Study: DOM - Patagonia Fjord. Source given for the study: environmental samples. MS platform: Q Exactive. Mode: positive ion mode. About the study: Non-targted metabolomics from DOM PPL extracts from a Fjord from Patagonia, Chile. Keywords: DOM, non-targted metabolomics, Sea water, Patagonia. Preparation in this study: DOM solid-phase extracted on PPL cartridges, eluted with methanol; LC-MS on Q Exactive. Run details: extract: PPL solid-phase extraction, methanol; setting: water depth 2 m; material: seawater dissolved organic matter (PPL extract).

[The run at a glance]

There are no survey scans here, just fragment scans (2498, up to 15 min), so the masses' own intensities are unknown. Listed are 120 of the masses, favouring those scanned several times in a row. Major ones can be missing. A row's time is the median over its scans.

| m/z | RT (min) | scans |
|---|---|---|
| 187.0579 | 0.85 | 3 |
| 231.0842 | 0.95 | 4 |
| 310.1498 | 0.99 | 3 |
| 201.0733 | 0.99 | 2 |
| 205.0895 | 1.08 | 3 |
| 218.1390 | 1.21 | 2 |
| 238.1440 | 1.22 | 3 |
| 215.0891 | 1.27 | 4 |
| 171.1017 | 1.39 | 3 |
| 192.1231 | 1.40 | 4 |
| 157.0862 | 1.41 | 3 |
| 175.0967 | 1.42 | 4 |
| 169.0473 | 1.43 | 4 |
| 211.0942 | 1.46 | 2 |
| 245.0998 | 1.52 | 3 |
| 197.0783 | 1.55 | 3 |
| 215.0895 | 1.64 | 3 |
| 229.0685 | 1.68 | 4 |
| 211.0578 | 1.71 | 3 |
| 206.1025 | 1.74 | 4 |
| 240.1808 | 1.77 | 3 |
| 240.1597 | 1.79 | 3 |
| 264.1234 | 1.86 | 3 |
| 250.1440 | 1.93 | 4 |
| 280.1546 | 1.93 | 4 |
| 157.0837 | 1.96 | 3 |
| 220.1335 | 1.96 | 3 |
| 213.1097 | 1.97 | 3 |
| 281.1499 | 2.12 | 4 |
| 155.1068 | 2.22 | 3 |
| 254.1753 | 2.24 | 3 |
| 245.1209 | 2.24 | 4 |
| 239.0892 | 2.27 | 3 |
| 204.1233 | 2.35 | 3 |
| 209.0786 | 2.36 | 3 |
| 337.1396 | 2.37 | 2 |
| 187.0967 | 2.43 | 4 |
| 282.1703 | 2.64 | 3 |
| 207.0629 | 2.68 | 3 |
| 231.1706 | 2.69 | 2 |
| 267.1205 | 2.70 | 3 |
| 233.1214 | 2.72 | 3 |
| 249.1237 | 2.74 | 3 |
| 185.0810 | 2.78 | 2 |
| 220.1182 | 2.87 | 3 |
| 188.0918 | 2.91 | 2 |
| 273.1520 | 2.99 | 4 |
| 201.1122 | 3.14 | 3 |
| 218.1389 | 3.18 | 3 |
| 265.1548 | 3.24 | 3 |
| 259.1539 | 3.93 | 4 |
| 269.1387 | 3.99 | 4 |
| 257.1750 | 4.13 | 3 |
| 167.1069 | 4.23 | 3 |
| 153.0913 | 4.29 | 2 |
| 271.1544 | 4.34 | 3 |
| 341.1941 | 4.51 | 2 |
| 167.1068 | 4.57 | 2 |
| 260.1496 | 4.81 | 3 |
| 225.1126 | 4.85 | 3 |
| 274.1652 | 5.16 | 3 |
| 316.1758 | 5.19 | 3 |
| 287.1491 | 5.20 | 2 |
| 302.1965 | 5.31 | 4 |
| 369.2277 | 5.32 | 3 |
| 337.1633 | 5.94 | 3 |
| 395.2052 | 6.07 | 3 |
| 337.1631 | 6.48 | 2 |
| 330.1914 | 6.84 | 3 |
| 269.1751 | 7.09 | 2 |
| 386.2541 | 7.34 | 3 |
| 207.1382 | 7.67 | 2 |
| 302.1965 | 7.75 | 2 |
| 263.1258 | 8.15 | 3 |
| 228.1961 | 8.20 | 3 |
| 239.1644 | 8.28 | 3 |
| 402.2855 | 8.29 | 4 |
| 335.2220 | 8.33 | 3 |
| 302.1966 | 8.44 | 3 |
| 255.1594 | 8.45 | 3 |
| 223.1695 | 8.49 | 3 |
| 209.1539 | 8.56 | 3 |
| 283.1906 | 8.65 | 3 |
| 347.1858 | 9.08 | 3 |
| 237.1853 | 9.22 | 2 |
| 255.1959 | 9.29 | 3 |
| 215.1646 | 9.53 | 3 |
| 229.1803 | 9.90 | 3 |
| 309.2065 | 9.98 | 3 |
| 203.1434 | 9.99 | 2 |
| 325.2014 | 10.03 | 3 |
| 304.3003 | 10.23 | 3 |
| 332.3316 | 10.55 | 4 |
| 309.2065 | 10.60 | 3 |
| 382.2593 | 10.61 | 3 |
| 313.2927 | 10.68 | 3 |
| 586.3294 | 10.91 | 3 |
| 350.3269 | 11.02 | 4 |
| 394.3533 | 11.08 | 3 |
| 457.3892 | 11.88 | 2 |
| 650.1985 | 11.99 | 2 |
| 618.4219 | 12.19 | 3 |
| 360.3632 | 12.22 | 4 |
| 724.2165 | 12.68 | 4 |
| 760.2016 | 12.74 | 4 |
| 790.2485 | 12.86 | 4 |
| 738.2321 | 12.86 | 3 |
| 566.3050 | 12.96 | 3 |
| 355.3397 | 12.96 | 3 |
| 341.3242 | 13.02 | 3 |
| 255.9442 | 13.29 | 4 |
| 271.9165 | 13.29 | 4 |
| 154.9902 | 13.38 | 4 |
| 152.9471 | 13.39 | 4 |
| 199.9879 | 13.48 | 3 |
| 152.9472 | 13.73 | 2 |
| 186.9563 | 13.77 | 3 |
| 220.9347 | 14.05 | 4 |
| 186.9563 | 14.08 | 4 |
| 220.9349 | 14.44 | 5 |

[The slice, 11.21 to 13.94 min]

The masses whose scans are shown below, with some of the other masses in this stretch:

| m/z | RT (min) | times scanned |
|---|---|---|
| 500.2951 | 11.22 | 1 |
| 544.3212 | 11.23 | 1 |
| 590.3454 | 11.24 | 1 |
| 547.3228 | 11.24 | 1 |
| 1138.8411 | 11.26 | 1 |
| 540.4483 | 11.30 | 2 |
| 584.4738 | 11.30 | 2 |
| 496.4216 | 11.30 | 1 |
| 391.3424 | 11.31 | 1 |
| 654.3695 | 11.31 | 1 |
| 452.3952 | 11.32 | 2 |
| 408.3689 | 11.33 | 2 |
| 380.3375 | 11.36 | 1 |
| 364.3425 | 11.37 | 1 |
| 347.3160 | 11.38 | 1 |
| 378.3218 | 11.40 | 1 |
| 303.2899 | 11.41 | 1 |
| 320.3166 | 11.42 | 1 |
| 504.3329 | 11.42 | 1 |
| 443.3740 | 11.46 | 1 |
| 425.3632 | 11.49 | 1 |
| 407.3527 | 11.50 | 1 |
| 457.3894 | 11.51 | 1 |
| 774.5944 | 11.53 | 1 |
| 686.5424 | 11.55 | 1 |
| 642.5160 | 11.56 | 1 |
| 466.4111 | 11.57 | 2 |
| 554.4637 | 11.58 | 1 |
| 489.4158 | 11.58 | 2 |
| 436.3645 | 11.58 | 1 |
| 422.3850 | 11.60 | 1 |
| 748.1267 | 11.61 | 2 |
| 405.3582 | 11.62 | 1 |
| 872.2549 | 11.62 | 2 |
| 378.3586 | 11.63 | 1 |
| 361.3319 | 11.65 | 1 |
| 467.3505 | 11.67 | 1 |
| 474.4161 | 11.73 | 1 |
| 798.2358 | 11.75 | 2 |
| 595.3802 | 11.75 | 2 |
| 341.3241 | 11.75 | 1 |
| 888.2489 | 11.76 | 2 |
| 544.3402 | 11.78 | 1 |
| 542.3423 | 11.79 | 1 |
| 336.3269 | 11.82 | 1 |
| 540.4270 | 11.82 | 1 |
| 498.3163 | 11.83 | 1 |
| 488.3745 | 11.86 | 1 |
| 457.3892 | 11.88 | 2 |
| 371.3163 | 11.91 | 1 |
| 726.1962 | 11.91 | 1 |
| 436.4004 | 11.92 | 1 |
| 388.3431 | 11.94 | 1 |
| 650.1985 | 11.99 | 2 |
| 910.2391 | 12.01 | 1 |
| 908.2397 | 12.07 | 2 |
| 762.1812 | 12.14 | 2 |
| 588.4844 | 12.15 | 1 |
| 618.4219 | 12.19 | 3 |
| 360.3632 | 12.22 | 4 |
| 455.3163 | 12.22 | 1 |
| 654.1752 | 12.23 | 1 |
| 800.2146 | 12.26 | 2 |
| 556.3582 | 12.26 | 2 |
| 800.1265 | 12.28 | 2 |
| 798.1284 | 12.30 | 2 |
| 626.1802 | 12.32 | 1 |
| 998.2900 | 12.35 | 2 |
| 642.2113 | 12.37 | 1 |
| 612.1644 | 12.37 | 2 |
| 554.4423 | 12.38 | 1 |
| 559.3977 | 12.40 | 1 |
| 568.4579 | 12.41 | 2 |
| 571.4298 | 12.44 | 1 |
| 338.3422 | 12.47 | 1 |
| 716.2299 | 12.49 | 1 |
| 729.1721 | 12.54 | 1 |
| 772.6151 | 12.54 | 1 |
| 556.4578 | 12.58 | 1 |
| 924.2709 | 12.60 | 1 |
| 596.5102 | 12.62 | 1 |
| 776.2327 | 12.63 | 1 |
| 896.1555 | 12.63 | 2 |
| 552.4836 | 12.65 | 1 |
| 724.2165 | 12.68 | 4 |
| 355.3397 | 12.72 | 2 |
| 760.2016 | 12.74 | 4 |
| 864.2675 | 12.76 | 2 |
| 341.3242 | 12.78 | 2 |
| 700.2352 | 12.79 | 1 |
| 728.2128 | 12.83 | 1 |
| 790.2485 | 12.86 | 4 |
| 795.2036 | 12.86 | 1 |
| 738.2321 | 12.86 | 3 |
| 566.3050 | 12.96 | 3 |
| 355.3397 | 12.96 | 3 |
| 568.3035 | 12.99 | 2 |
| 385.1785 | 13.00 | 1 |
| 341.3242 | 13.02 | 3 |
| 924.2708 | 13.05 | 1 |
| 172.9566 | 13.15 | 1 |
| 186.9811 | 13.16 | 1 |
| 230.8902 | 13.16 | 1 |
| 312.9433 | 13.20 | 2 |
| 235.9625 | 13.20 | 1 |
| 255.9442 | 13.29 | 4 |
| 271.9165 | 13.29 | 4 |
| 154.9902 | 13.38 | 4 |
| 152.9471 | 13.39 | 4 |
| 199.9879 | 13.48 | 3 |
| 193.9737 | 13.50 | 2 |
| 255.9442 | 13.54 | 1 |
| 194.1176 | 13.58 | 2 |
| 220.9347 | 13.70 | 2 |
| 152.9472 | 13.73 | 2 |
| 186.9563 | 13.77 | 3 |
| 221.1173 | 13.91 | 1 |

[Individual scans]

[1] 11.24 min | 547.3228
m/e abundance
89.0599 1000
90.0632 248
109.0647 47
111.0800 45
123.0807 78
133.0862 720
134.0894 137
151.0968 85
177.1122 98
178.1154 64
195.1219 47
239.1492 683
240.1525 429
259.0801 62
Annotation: By mass alone: 151.0968 C6H15O4+, 89.0599 C4H9O2+. Commonly read as 89.0599 (polyethylene glycol unit), though other structures fit.

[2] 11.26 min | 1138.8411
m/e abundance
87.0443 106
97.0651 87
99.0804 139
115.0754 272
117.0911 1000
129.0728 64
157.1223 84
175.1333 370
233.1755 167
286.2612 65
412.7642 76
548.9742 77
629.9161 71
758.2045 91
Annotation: [M+NH4]+ of C57H116O20; best candidate, uncertain: CC(O)COC(C)COC(C)COC(C)COC(C)COC(C)COC(C)COC(C)COC(C)COC(C)COC(C)COC(C)COC(C)COC(C)COC(C)COC(C)COC(C)COC(C)COC(C)CO. Estimated probability 0.59.
Possible structures for C57H116O20 [M+NH4]+ (probability):
- CC(O)COC(C)COC(C)COC(C)COC(C)COC(C)COC(C)COC(C)COC(C)COC(C)COC(C)COC(C)COC(C)COC(C)COC(C)COC(C)COC(C)COC(C)COC(C)CO (0.59)
- other (0.41)
Peak assignments:
- 87.0443 C4H7O2+
- 97.0651 C6H9O+
- 99.0804 C6H11O+
- 115.0754 C6H11O2+
- 117.0911 C6H13O2+
- 157.1223 C9H17O2+
- 175.1333 C9H19O3+
- 233.1755 C12H25O4+

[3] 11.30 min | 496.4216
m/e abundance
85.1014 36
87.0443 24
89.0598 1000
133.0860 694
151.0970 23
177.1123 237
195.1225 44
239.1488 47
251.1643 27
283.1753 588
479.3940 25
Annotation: C26H58NO7+; most likely C26H54O7 as [M+NH4]+. No structure assigned. Estimated probability 0.91. Class: Organooxygen compounds.
Peak assignments:
- 195.1225 C8H19O5+
- 239.1488 C10H23O6+
- 283.1753 C12H27O7+

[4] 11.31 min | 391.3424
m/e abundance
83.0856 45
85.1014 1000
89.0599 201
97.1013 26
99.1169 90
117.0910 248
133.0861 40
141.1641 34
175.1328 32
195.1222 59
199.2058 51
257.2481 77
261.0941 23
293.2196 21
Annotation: The ion is C22H47O5+. Estimated probability 1.00. Class: Organooxygen compounds.
Peak assignments:
- 83.0856 C6H11+
- 85.1014 C6H13+
- 99.1169 C7H15+
- 117.0910 C6H13O2+
- 195.1222 C8H19O5+
- 199.2058 C13H27O+
- 257.2481 C16H33O2+

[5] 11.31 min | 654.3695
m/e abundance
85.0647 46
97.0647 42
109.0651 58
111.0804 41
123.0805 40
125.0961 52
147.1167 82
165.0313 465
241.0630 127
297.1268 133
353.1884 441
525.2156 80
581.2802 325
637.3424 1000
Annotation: Precursor loses NH3 to 637.3424. By mass alone: 147.1167 C11H15+, 125.0961 C8H13O+, 109.0651 C7H9O+. Tentative formulas, best first: C34H58NO7P2+, score 0.41.

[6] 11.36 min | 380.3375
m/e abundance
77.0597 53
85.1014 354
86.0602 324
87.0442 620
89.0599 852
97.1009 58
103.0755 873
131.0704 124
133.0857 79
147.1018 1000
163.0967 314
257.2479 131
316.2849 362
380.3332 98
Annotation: The ion is C20H46NO5+. Estimated probability 0.98.
Peak assignments:
- 77.0597 C3H9O2+
- 85.1014 C6H13+
- 87.0442 C4H7O2+
- 97.1009 C7H13+
- 103.0755 C5H11O2+
- 131.0704 C6H11O3+
- 147.1018 C7H15O3+
- 163.0967 C7H15O4+
- 316.2849 C18H38NO3+
- 380.3332 C20H46NO5+ precursor

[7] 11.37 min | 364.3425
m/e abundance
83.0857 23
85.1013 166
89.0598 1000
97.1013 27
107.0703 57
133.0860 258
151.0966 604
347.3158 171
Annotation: Tentatively 2-[2-(2-tetradecoxyethoxy)ethoxy]ethanol, CCCCCCCCCCCCCCOCCOCCOCCO or a related isomer (C20H42O4, [M+NH4]+). Estimated probability 0.61.
Peak assignments:
- 85.1013 C6H13+
- 107.0703 C4H11O3+
- 151.0966 C6H15O4+
- 347.3158 C20H43O4+ (loss of NH3)

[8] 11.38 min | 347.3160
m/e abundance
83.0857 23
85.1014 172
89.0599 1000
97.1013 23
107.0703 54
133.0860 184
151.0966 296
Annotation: Appears at about the same time as scan 7, and together they fit one molecule, C20H42O4, as [M+NH4]+ there and [M+H]+ here. So this ion is probably C20H43O4+.
Peak assignments:
- 85.1014 C6H13+
- 107.0703 C4H11O3+
- 151.0966 C6H15O4+

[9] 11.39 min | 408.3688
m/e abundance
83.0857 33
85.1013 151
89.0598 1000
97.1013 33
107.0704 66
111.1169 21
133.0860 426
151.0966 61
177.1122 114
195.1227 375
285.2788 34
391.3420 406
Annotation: Tentatively 2-[2-[2-(2-tetradecoxyethoxy)ethoxy]ethoxy]ethanol, CCCCCCCCCCCCCCOCCOCCOCCOCCO or a related isomer (C22H46O5, [M+NH4]+). Estimated probability 0.69. Class: Organooxygen compounds.
Peak assignments:
- 85.1013 C6H13+
- 107.0704 C4H11O3+
- 151.0966 C6H15O4+
- 195.1227 C8H19O5+
- 391.3420 C22H47O5+ (loss of NH3)

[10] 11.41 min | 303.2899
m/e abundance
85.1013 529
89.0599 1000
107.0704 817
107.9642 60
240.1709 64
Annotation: C18H39O3+; most likely C18H38O3 as [M+H]+. No structure assigned. Estimated probability 0.90.
Possible structures for C18H38O3 [M+H]+ (probability):
- 2-(2-tetradecoxyethoxy)ethanol, CCCCCCCCCCCCCCOCCOCCO (0.44)
- 2-methoxy-3-tetradecoxypropan-1-ol, CCCCCCCCCCCCCCOCC(CO)OC (0.13)
- 1-methoxy-3-tetradecoxypropan-2-ol, CCCCCCCCCCCCCCOCC(O)COC (0.12)
- other (0.31)
Peak assignments:
- 85.1013 C6H13+
- 107.0704 C4H11O3+

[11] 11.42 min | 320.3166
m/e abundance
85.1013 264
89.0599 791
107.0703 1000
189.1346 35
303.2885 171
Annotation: Comes out with scan 10, and together they fit one molecule, C18H38O3, as [M+H]+ there and [M+NH4]+ here. The ion is then C18H42NO3+.
Possible structures for C18H38O3 [M+NH4]+ (probability):
- 2-(2-tetradecoxyethoxy)ethanol, CCCCCCCCCCCCCCOCCOCCO (0.25)
- CC(C)CCCCCCCCCCCOCCOCCO (in silico) (0.04)
- other (0.71)
Peak assignments:
- 85.1013 C6H13+
- 107.0703 C4H11O3+
- 303.2885 C18H39O3+ (loss of NH3)

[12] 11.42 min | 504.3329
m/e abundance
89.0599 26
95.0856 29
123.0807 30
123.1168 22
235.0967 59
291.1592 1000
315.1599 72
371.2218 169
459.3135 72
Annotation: Ion formula probably C29H46NO6+. Estimated probability 0.89.
Peak assignments:
- 235.0967 C13H15O4+
- 291.1592 C17H23O4+
- 315.1599 C19H23O4+
- 371.2218 C23H31O4+

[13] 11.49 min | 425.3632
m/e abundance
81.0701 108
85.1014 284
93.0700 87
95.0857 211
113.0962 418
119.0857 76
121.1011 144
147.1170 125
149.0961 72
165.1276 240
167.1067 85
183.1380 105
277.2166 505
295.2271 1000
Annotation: C26H49O4+ fits the precursor's mass; [M+H]+ of C26H48O4. Structure not assigned.
Peak assignments:
- 81.0701 C6H9+
- 85.1014 C6H13+
- 93.0700 C7H9+
- 95.0857 C7H11+
- 113.0962 C7H13O+
- 119.0857 C9H11+
- 147.1170 C11H15+
- 165.1276 C11H17O+
- 167.1067 C10H15O2+
- 183.1380 C11H19O2+
- 295.2271 C18H31O3+

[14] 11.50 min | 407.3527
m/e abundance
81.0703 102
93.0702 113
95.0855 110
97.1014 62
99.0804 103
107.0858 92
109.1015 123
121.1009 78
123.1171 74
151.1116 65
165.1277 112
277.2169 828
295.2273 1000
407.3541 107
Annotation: Comes out with scan 13, and the two masses fit one molecule, C26H48O4, as [M+H]+ there and [M+H-H2O]+ here. That would make the ion C26H47O3+.
Peak assignments:
- 81.0703 C6H9+
- 93.0702 C7H9+
- 95.0855 C7H11+
- 97.1014 C7H13+
- 99.0804 C6H11O+
- 107.0858 C8H11+
- 109.1015 C8H13+
- 123.1171 C9H15+
- 151.1116 C10H15O+
- 165.1277 C11H17O+
- 277.2169 C18H29O2+
- 295.2273 C18H31O3+
- 407.3541 C26H47O3+ precursor

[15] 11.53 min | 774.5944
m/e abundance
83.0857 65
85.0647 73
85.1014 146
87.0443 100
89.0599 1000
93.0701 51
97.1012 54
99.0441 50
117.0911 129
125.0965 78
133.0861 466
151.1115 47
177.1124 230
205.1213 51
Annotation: C39H84NO13+; most likely C39H80O13 as [M+NH4]+. No structure assigned. Estimated probability 0.95.
Possible structures for C39H80O13 [M+NH4]+ (probability):
- CCCCCCCCCCCCCCCOCCOCCOCCOCCOCCOCCOCCOCCOCCOCCOCCOCCO (0.49)
- other (0.51)
Peak assignments:
- 83.0857 C6H11+
- 85.0647 C5H9O+
- 85.1014 C6H13+
- 87.0443 C4H7O2+
- 89.0599 C4H9O2+
- 93.0701 C7H9+
- 97.1012 C7H13+
- 99.0441 C5H7O2+
- 117.0911 C6H13O2+
- 125.0965 C8H13O+
- 151.1115 C10H15O+
- 177.1124 C8H17O4+

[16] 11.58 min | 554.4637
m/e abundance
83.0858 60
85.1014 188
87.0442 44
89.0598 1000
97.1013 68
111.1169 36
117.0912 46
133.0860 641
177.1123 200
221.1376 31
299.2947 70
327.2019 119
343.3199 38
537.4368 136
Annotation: Level 3: related to the [M+NH4]+ ion of Polidocanol, CCCCCCCCCCCCOCCOCCOCCOCCOCCOCCOCCOCCOCCO, with -CH2O2 (-46.0055 Da). Ion C29H64NO8+, neutral C29H60O8. The scaffold is a hypothesis.
Peak assignments:
- 83.0858 C6H11+
- 85.1014 C6H13+
- 87.0442 C4H7O2+
- 97.1013 C7H13+
- 111.1169 C8H15+
- 117.0912 C6H13O2+
- 327.2019 C14H31O8+
- 537.4368 C29H61O8+ (loss of NH3)

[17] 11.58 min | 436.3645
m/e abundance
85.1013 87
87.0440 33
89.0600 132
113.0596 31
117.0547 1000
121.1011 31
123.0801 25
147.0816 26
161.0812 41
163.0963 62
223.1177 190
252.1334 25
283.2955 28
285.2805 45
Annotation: C23H50NO6+; most likely C23H46O6 as [M+NH4]+. No structure assigned. Estimated probability 0.97.
Possible structures for C23H46O6 [M+NH4]+ (probability):
- CCCCCCCCCCCCCCOCCOCCOCCOCC(=O)OC (in silico) (0.20)
- other (0.80)
Peak assignments:
- 85.1013 C6H13+
- 117.0547 C5H9O3+
- 161.0812 C7H13O4+
- 163.0963 C7H15O4+
- 223.1177 C9H19O6+

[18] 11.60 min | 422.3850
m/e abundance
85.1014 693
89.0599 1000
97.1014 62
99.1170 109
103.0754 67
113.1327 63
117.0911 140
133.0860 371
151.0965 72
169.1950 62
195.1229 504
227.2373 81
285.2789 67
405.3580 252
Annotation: Tentatively 2-[2-[2-(2-pentadecoxyethoxy)ethoxy]ethoxy]ethanol, CCCCCCCCCCCCCCCOCCOCCOCCOCCO or a related isomer (C23H48O5, [M+NH4]+). Estimated probability 0.52.
Possible structures for C23H48O5 [M+NH4]+ (probability):
- 2-[2-[2-(2-pentadecoxyethoxy)ethoxy]ethoxy]ethanol, CCCCCCCCCCCCCCCOCCOCCOCCOCCO (0.38)
- 1-[2-[2-[2-(2-ethoxyethoxy)ethoxy]ethoxy]ethoxy]tridecane, CCCCCCCCCCCCCOCCOCCOCCOCCOCC (0.04)
- CC(C)CCCC(C)CCCC(C)CCOCCOCCOCCOCCO (0.03)
- other (0.55)
Peak assignments:
- 85.1014 C6H13+
- 97.1014 C7H13+
- 99.1170 C7H15+
- 103.0754 C5H11O2+
- 113.1327 C8H17+
- 117.0911 C6H13O2+
- 151.0965 C6H15O4+
- 169.1950 C12H25+
- 195.1229 C8H19O5+
- 227.2373 C15H31O+
- 405.3580 C23H49O5+ (loss of NH3)

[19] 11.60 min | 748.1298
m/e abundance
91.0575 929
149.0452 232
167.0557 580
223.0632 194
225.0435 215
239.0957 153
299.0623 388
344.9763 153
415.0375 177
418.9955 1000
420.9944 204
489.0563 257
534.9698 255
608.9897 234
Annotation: Reads as siloxane background ion. Estimated probability 0.95.

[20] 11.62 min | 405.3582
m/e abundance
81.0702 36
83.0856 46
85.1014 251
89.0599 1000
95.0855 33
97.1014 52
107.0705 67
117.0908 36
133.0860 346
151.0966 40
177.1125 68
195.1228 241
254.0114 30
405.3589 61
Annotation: Comes out with scan 18, and the two masses fit one molecule, C23H48O5, as [M+NH4]+ there and [M+H]+ here. The ion is then C23H49O5+.
Peak assignments:
- 83.0856 C6H11+
- 85.1014 C6H13+
- 97.1014 C7H13+
- 107.0705 C4H11O3+
- 151.0966 C6H15O4+
- 195.1228 C8H19O5+
- 405.3589 C23H49O5+ precursor

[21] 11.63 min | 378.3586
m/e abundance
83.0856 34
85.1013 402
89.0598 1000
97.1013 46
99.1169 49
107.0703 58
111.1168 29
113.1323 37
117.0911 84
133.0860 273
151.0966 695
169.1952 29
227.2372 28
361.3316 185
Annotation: Tentatively 2-[2-(2-pentadecoxyethoxy)ethoxy]ethanol, CCCCCCCCCCCCCCCOCCOCCOCCO or a related isomer (C21H44O4, [M+NH4]+). Estimated probability 0.66.
Peak assignments:
- 85.1013 C6H13+
- 97.1013 C7H13+
- 99.1169 C7H15+
- 107.0703 C4H11O3+
- 117.0911 C6H13O2+
- 151.0966 C6H15O4+
- 361.3316 C21H45O4+ (loss of NH3)

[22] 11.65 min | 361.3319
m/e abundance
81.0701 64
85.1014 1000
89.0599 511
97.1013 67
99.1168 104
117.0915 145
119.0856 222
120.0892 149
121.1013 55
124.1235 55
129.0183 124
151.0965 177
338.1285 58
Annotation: Elutes with scan 21, and together they fit one molecule, C21H44O4, as [M+NH4]+ there and [M+H]+ here. So this ion is probably C21H45O4+.
Peak assignments:
- 81.0701 C6H9+
- 85.1014 C6H13+
- 97.1013 C7H13+
- 99.1168 C7H15+
- 117.0915 C6H13O2+
- 119.0856 C9H11+
- 151.0965 C6H15O4+

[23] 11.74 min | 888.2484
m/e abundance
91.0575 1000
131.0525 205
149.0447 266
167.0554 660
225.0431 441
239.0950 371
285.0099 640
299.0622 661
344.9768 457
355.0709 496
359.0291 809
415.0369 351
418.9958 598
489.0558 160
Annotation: Reads as siloxane background ion. Estimated probability 0.95.

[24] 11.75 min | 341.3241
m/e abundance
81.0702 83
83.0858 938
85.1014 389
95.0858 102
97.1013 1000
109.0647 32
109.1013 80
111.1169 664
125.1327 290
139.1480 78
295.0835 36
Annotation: C22H45S+; most likely C22H44S as [M+H]+. No structure assigned. Estimated probability 0.84.
Peak assignments:
- 81.0702 C6H9+
- 83.0858 C6H11+
- 85.1014 C6H13+
- 95.0858 C7H11+
- 97.1013 C7H13+
- 109.1013 C8H13+
- 111.1169 C8H15+
- 125.1327 C9H17+
- 139.1480 C10H19+

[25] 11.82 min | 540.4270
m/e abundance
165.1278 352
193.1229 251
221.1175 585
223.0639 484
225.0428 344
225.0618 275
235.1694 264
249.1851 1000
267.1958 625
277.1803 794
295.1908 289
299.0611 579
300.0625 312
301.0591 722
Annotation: Ion formula probably C31H58NO6+. This spectrum alone may not be enough to confirm it. Estimated probability 0.53.
Peak assignments:
- 165.1278 C11H17O+
- 193.1229 C12H17O2+
- 221.1175 C13H17O3+
- 235.1694 C15H23O2+
- 249.1851 C16H25O2+
- 267.1958 C16H27O3+
- 277.1803 C17H25O3+
- 295.1908 C17H27O4+

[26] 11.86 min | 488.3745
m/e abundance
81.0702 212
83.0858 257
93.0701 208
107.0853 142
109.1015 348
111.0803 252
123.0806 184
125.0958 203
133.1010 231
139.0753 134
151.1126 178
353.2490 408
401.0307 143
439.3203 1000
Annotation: Ion formula probably C30H50NO4+. Estimated probability 0.90.
Peak assignments:
- 81.0702 C6H9+
- 83.0858 C6H11+
- 93.0701 C7H9+
- 107.0853 C8H11+
- 109.1015 C8H13+
- 111.0803 C7H11O+
- 125.0958 C8H13O+
- 139.0753 C8H11O2+
- 151.1126 C10H15O+
- 439.3203 C29H43O3+

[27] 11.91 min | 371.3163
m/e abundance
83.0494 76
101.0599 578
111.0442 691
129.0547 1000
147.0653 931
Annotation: [M+H]+, C22H42O4, C(CCC)C(CC)COC(=O)CCCCC(=O)OCC(CC)CCCC, Di(2-ethylhexyl) adipate [level 2].
Peak assignments:
- 83.0494 C5H7O+
- 101.0599 C5H9O2+
- 111.0442 C6H7O2+
- 129.0547 C6H9O3+
- 147.0653 C6H11O4+

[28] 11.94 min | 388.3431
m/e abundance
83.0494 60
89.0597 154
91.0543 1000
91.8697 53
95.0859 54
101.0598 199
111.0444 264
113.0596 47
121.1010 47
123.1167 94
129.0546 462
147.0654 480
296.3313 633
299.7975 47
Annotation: Elutes with scan 27, and the two masses fit one molecule, C22H42O4, as [M+H]+ there and [M+NH4]+ here. That would make the ion C22H46NO4+.
Peak assignments:
- 83.0494 C5H7O+
- 91.0543 C7H7+
- 95.0859 C7H11+
- 101.0598 C5H9O2+
- 111.0444 C6H7O2+
- 113.0596 C6H9O2+
- 123.1167 C9H15+
- 129.0546 C6H9O3+
- 147.0654 C6H11O4+
- 296.3313 C20H42N+ (loss of C2H4O4)

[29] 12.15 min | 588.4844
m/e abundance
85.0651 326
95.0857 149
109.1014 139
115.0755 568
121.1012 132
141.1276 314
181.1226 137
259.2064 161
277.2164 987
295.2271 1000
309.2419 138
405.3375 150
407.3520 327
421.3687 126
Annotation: Tentative formulas, best first: C33H66NO7+, score 0.80. Assuming C33H66NO7+: assigned product ions: 309.2419 C19H33O3+, 295.2271 C18H31O3+, 277.2164 C18H29O2+, 259.2064 C18H27O+, 181.1226 C11H17O2+, 141.1276 C9H17O+, 115.0755 C6H11O2+, 109.1014 C8H13+, 95.0857 C7H11+, 85.0651 C5H9O+.

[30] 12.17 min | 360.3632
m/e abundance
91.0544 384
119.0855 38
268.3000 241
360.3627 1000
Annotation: The ion is C25H46N+. Estimated probability 1.00.
Peak assignments:
- 91.0544 C7H7+
- 119.0855 C9H11+
- 268.3000 C18H38N+ (loss of C7H8)
- 360.3627 C25H46N+ precursor

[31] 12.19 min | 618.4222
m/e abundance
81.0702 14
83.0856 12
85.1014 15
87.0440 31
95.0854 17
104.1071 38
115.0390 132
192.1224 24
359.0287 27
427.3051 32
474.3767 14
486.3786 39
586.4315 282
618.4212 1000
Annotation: Precursor loses C5H8O4 to 486.3786. Tentative formulas, best first: C32H60NO10+, score 0.75. Assuming C32H60NO10+: fragment formulas: 486.3786 C27H52NO6+, 427.3051 C24H43O6+, 192.1224 C8H18NO4+, 115.0390 C5H7O3+, 95.0854 C7H11+, 87.0440 C4H7O2+, 85.1014 C6H13+, 83.0856 C6H11+, 81.0702 C6H9+.

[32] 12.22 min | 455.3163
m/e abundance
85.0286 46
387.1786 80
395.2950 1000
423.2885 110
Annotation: Ion formula probably C29H43O4+. Estimated probability 0.67.
Possible structures for C29H42O4 [M+H]+ (probability):
- COC(=O)C12CCC(C)(C)C(=O)C1=C1CCC3C4(C)CC(=O)CCC4CCC3(C)C1(C)CC2 (0.05)
- COC(=O)C12CCC(C)(C)CC1C1C(=O)C=C3C4(C)CCC(=O)CC4CCC3(C)C1(C)CC2 (0.04)
- COC(=O)C1(C)CCCC2(C)C1CCC13C=C(C(C)C)C(CC21)C1C2CC(CC2C(=O)O)C13 (0.03)
- other (0.88)
Peak assignments:
- 85.0286 C4H5O2+
- 395.2950 C27H39O2+ (loss of C2H4O2)
- 423.2885 C28H39O3+ (loss of CH4O)

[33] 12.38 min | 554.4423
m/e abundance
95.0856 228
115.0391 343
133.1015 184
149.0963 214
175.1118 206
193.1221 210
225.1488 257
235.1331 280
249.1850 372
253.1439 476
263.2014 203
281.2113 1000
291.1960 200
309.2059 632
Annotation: Ion formula probably C32H60NO6+. Estimated probability 0.88.
Peak assignments:
- 95.0856 C7H11+
- 115.0391 C5H7O3+
- 175.1118 C12H15O+
- 193.1221 C12H17O2+
- 225.1488 C13H21O3+
- 235.1331 C14H19O3+
- 249.1850 C16H25O2+
- 253.1439 C14H21O4+
- 263.2014 C17H27O2+
- 281.2113 C17H29O3+
- 291.1960 C18H27O3+
- 309.2059 C18H29O4+

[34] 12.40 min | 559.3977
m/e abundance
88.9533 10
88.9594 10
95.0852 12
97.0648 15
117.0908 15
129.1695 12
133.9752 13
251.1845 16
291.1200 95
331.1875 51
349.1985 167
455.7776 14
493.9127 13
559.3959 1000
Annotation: Ion formula probably C32H56NaO6+. Estimated probability 0.73.
Peak assignments:
- 95.0852 C7H11+
- 97.0648 C6H9O+
- 117.0908 C6H13O2+
- 251.1845 C12H27O5+
- 291.1200 C14H20NaO5+
- 331.1875 C18H28NaO4+
- 349.1985 C18H30NaO5+
- 559.3959 C32H56NaO6+ precursor

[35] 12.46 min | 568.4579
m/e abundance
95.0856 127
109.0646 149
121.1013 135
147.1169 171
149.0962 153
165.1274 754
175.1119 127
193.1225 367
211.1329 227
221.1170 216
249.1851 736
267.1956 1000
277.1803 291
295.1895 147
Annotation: C33H62NO6+; most likely C33H58O6 as [M+NH4]+. No structure assigned. Estimated probability 0.99.
Peak assignments:
- 95.0856 C7H11+
- 109.0646 C7H9O+
- 147.1169 C11H15+
- 165.1274 C11H17O+
- 175.1119 C12H15O+
- 193.1225 C12H17O2+
- 211.1329 C12H19O3+
- 221.1170 C13H17O3+
- 249.1851 C16H25O2+
- 267.1956 C16H27O3+
- 277.1803 C17H25O3+
- 295.1895 C17H27O4+

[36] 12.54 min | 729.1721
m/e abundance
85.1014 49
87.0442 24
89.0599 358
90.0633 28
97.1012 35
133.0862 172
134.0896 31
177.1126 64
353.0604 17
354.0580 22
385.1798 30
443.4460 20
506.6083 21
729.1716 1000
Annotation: Tentative formulas, best first: C27H37O23+, score 0.78; C40H29N2O12+, score 0.09. The first would be C27H36O23 as [M+H]+. Assuming C27H37O23+: peaks explained: 177.1126 C8H17O4+, 97.1012 C7H13+, 89.0599 C4H9O2+, 87.0442 C4H7O2+, 85.1014 C6H13+.

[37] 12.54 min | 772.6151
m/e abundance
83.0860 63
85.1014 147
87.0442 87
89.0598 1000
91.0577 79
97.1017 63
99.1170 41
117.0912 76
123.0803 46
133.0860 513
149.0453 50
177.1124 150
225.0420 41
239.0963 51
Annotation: C40H86NO12+; most likely C40H82O12 as [M+NH4]+. No structure assigned. Estimated probability 0.95.
Possible structures for C40H82O12 [M+NH4]+ (probability):
- CCCCCCCCCCCCCCCCCCOCCOCCOCCOCCOCCOCCOCCOCCOCCOCCOCCO (0.51)
- other (0.49)
Peak assignments:
- 83.0860 C6H11+
- 85.1014 C6H13+
- 87.0442 C4H7O2+
- 89.0598 C4H9O2+
- 97.1017 C7H13+
- 99.1170 C7H15+
- 117.0912 C6H13O2+
- 149.0453 C5H9O5+
- 177.1124 C8H17O4+

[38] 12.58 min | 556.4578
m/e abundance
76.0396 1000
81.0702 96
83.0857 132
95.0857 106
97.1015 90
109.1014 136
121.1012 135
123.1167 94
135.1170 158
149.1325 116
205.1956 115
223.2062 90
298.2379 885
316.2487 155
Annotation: The ion is C32H62NO6+. Estimated probability 1.00. Class: Carboxylic acids and derivatives.
Peak assignments:
- 76.0396 C2H6NO2+
- 81.0702 C6H9+
- 83.0857 C6H11+
- 95.0857 C7H11+
- 97.1015 C7H13+
- 109.1014 C8H13+
- 123.1167 C9H15+
- 135.1170 C10H15+
- 149.1325 C11H17+
- 205.1956 C15H25+
- 223.2062 C15H27O+
- 298.2379 C17H32NO3+
- 316.2487 C17H34NO4+

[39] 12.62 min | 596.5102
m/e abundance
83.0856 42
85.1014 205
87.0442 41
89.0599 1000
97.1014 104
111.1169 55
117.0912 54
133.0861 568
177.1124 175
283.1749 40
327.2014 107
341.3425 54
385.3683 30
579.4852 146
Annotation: C32H70NO8+; most likely C32H66O8 as [M+NH4]+. No structure assigned. Estimated probability 0.96.
Possible structures for C32H66O8 [M+NH4]+ (probability):
- CCCCCCCCCCCCCCCCCCOCCOCCOCCOCCOCCOCCOCCO (0.51)
- other (0.49)
Peak assignments:
- 83.0856 C6H11+
- 85.1014 C6H13+
- 87.0442 C4H7O2+
- 97.1014 C7H13+
- 111.1169 C8H15+
- 117.0912 C6H13O2+
- 283.1749 C12H27O7+
- 327.2014 C14H31O8+
- 579.4852 C32H67O8+ (loss of NH3)

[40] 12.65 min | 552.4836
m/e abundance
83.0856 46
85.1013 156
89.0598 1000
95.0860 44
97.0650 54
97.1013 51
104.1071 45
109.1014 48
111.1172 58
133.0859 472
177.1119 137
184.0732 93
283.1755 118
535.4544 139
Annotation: C30H66NO7+; most likely C30H62O7 as [M+NH4]+. No structure assigned. Estimated probability 0.93.
Possible structures for C30H62O7 [M+NH4]+ (probability):
- CCCCCCCCCCCCCCCCCCOCCOCCOCCOCCOCCOCCO (0.37)
- other (0.63)
Peak assignments:
- 83.0856 C6H11+
- 85.1013 C6H13+
- 95.0860 C7H11+
- 97.0650 C6H9O+
- 97.1013 C7H13+
- 109.1014 C8H13+
- 111.1172 C8H15+
- 283.1755 C12H27O7+

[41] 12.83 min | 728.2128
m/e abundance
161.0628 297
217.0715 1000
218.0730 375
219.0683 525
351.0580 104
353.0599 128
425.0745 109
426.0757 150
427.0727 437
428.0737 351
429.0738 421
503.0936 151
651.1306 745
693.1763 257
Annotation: Precursor loses H2O + NH3 to 693.1763.

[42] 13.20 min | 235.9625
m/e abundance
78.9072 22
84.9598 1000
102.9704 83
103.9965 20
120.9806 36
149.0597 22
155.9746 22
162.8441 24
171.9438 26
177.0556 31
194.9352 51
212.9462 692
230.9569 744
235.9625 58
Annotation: Reads as inorganic or metal-containing ion. Estimated probability 0.80.

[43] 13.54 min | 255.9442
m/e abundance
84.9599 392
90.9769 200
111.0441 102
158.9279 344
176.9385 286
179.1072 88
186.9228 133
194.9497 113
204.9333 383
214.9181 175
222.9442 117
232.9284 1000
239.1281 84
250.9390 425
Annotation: Reads as inorganic or metal-containing ion. Estimated probability 0.80.

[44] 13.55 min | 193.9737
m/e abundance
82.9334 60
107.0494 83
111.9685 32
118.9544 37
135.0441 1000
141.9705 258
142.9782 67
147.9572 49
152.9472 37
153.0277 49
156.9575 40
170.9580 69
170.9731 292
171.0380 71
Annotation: Reads as inorganic or metal-containing ion. Estimated probability 0.80.

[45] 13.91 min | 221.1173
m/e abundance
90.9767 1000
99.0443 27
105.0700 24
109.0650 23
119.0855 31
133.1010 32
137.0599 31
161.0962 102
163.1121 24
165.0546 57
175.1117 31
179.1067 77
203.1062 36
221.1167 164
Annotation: The ion is C13H17O3+. Much of the strong signal is not assigned to this ion.

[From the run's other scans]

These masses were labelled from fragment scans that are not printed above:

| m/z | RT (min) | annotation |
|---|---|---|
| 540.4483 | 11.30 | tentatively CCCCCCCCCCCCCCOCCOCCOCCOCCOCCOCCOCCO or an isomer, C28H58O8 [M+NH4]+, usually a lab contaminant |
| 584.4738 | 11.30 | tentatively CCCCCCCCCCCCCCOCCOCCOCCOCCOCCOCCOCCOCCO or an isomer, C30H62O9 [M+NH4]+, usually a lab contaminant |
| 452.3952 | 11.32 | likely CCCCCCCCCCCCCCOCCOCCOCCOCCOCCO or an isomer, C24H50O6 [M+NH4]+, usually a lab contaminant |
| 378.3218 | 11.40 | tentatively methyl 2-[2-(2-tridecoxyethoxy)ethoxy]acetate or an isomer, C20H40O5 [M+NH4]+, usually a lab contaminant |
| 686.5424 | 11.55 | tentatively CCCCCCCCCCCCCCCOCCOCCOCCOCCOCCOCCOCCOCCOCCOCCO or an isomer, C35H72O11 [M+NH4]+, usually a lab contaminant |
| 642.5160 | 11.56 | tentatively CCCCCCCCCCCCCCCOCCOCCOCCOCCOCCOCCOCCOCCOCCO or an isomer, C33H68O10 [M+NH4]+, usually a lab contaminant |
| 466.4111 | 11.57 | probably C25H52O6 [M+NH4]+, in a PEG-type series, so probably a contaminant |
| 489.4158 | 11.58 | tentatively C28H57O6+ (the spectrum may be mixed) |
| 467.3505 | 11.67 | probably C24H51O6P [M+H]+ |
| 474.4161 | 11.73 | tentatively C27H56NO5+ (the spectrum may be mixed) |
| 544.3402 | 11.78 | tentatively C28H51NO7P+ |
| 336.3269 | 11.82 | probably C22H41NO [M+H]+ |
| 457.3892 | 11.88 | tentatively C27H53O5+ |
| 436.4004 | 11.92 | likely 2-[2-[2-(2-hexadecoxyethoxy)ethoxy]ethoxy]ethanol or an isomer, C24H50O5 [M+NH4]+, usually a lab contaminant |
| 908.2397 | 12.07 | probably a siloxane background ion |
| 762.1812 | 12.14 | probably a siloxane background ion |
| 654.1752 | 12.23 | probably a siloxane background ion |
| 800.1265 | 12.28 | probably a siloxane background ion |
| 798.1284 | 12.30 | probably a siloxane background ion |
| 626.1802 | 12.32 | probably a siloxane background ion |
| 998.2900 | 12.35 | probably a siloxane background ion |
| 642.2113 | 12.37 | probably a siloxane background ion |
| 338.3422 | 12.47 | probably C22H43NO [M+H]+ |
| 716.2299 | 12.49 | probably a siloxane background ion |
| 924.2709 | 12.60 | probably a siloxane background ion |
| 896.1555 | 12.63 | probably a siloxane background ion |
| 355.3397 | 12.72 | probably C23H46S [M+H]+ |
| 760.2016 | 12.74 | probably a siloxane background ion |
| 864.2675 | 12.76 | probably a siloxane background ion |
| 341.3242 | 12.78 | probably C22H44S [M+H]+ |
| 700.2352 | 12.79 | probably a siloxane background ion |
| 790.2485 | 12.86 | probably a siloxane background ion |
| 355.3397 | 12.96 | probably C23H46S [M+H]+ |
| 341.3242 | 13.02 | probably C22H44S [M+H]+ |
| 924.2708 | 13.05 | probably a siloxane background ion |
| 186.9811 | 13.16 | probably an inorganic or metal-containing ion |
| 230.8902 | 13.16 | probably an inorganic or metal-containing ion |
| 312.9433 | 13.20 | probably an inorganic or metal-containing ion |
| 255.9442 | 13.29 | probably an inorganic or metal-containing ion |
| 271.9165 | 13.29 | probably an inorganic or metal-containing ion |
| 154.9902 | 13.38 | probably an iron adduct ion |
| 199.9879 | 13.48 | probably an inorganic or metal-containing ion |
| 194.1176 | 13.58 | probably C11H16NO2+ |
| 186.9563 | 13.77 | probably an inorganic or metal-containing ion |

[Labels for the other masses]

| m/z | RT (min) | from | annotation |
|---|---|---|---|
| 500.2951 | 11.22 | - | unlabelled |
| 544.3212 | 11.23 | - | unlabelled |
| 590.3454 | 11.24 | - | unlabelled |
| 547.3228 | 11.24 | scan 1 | unlabelled |
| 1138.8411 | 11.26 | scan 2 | tentatively CC(O)COC(C)COC(C)COC(C)COC(C)COC(C)COC(C)COC(C)COC(C)COC(C)COC(C)COC(C)COC(C)COC(C)COC(C)COC(C)COC(C)COC(C)COC(C)CO, C57H116O20 [M+NH4]+, usually a lab contaminant |
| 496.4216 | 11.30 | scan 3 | probably C26H54O7 [M+NH4]+, in a PEG-type series, so probably a contaminant |
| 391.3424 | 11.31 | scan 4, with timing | probably [M+H]+ of the molecule that gives 408.3689 (C22H46O5), usually a lab contaminant |
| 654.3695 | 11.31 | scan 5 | unlabelled |
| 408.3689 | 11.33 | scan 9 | tentatively 2-[2-[2-(2-tetradecoxyethoxy)ethoxy]ethoxy]ethanol or an isomer, C22H46O5 [M+NH4]+, usually a lab contaminant |
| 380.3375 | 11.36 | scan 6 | C20H46NO5+, in a PEG-type series, so probably a contaminant |
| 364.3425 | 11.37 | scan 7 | tentatively 2-[2-(2-tetradecoxyethoxy)ethoxy]ethanol or an isomer, C20H42O4 [M+NH4]+, usually a lab contaminant |
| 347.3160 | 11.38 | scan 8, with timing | probably [M+H]+ of the molecule that gives 364.3425 (tentatively 2-[2-(2-tetradecoxyethoxy)ethoxy]ethanol or an isomer), usually a lab contaminant |
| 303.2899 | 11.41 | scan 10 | probably C18H38O3 [M+H]+ |
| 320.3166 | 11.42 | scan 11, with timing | probably [M+NH4]+ of the molecule that gives 303.2899 (C18H38O3) |
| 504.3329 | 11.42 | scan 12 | tentatively C29H46NO6+ |
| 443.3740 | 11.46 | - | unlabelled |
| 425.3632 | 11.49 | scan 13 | probably C26H48O4 [M+H]+ |
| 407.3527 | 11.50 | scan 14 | tentatively C26H47O3+ |
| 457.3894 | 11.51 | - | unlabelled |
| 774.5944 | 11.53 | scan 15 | probably C39H80O13 [M+NH4]+, in a PEG-type series, so probably a contaminant |
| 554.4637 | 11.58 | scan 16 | probably C29H60O8 [M+NH4]+, in a PEG-type series, so probably a contaminant |
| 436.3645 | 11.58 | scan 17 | probably C23H46O6 [M+NH4]+ |
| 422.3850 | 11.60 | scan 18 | tentatively 2-[2-[2-(2-pentadecoxyethoxy)ethoxy]ethoxy]ethanol or an isomer, C23H48O5 [M+NH4]+, usually a lab contaminant |
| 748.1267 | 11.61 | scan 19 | probably a siloxane background ion |
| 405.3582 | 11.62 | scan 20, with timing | probably [M+H]+ of the molecule that gives 422.3850 (C23H48O5), usually a lab contaminant |
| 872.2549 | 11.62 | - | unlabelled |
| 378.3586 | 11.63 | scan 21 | tentatively 2-[2-(2-pentadecoxyethoxy)ethoxy]ethanol or an isomer, C21H44O4 [M+NH4]+, usually a lab contaminant |
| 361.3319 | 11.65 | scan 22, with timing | probably [M+H]+ of the molecule that gives 378.3586 (tentatively 2-[2-(2-pentadecoxyethoxy)ethoxy]ethanol or an isomer), usually a lab contaminant |
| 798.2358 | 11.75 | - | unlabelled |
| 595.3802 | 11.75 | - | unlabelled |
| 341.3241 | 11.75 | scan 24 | probably C22H44S [M+H]+ |
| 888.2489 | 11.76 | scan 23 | probably a siloxane background ion |
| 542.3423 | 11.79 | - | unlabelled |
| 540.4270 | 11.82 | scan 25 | tentatively C31H58NO6+ |
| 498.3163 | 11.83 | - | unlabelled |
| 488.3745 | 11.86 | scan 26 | tentatively C30H50NO4+ |
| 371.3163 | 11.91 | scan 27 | putatively Di(2-ethylhexyl) adipate, C22H42O4 [M+H]+, usually a lab contaminant |
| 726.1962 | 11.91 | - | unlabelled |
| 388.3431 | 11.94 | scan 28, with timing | probably [M+NH4]+ of the molecule that gives 371.3163 (putatively Di(2-ethylhexyl) adipate), usually a lab contaminant |
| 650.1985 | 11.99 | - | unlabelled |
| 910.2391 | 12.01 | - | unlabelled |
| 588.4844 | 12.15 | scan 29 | unlabelled |
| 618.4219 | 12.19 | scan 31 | unlabelled |
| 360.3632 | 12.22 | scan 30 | C25H46N+ |
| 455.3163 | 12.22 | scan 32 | tentatively C29H43O4+ |
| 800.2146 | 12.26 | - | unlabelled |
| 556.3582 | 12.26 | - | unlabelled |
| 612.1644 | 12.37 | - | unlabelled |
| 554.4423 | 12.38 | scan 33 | tentatively C32H60NO6+ |
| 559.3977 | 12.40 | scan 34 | tentatively C32H56NaO6+ |
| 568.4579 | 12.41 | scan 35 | probably C33H58O6 [M+NH4]+ |
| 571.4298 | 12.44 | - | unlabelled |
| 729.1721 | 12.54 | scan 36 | unlabelled |
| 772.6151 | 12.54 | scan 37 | probably C40H82O12 [M+NH4]+ |
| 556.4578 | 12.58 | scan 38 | C32H62NO6+ |
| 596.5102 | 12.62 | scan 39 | probably C32H66O8 [M+NH4]+ |
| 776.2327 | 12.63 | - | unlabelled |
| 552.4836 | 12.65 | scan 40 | probably C30H62O7 [M+NH4]+ |
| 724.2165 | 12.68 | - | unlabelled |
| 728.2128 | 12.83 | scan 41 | unlabelled |
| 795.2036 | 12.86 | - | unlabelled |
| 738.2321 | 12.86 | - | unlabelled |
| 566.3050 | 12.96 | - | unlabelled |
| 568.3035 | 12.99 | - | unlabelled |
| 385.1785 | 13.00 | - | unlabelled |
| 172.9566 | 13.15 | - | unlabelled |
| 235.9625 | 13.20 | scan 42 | probably an inorganic or metal-containing ion |
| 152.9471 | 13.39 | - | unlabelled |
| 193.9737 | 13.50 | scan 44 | probably an inorganic or metal-containing ion |
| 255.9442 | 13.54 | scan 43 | probably an inorganic or metal-containing ion |
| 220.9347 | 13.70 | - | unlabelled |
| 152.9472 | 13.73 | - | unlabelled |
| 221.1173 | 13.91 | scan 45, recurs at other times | probably C13H17O3+ (the spectrum may be mixed) (perhaps background, or a peak's tail) |

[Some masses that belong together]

- At 11.33 min, 2 masses probably come from one molecule, tentatively 2-[2-[2-(2-tetradecoxyethoxy)ethoxy]ethoxy]ethanol or an isomer (C22H46O5), usually a lab contaminant: 408.3689 [M+NH4]+ and 391.3424 [M+H]+.
- At 11.37 min, 2 masses probably come from one molecule, tentatively 2-[2-(2-tetradecoxyethoxy)ethoxy]ethanol or an isomer (C20H42O4), usually a lab contaminant: 364.3425 [M+NH4]+ and 347.3160 [M+H]+.
- At 11.41 min, 2 masses probably come from one molecule, C18H38O3: 303.2899 [M+H]+ and 320.3166 [M+NH4]+.
- At 11.60 min, 2 masses probably come from one molecule, tentatively 2-[2-[2-(2-pentadecoxyethoxy)ethoxy]ethoxy]ethanol or an isomer (C23H48O5), usually a lab contaminant: 422.3850 [M+NH4]+ and 405.3582 [M+H]+.
- At 11.63 min, 2 masses probably come from one molecule, tentatively 2-[2-(2-pentadecoxyethoxy)ethoxy]ethanol or an isomer (C21H44O4), usually a lab contaminant: 378.3586 [M+NH4]+ and 361.3319 [M+H]+.
- At 11.91 min, 2 masses probably come from one molecule, putatively Di(2-ethylhexyl) adipate (C22H42O4), usually a lab contaminant: 371.3163 [M+H]+ and 388.3431 [M+NH4]+.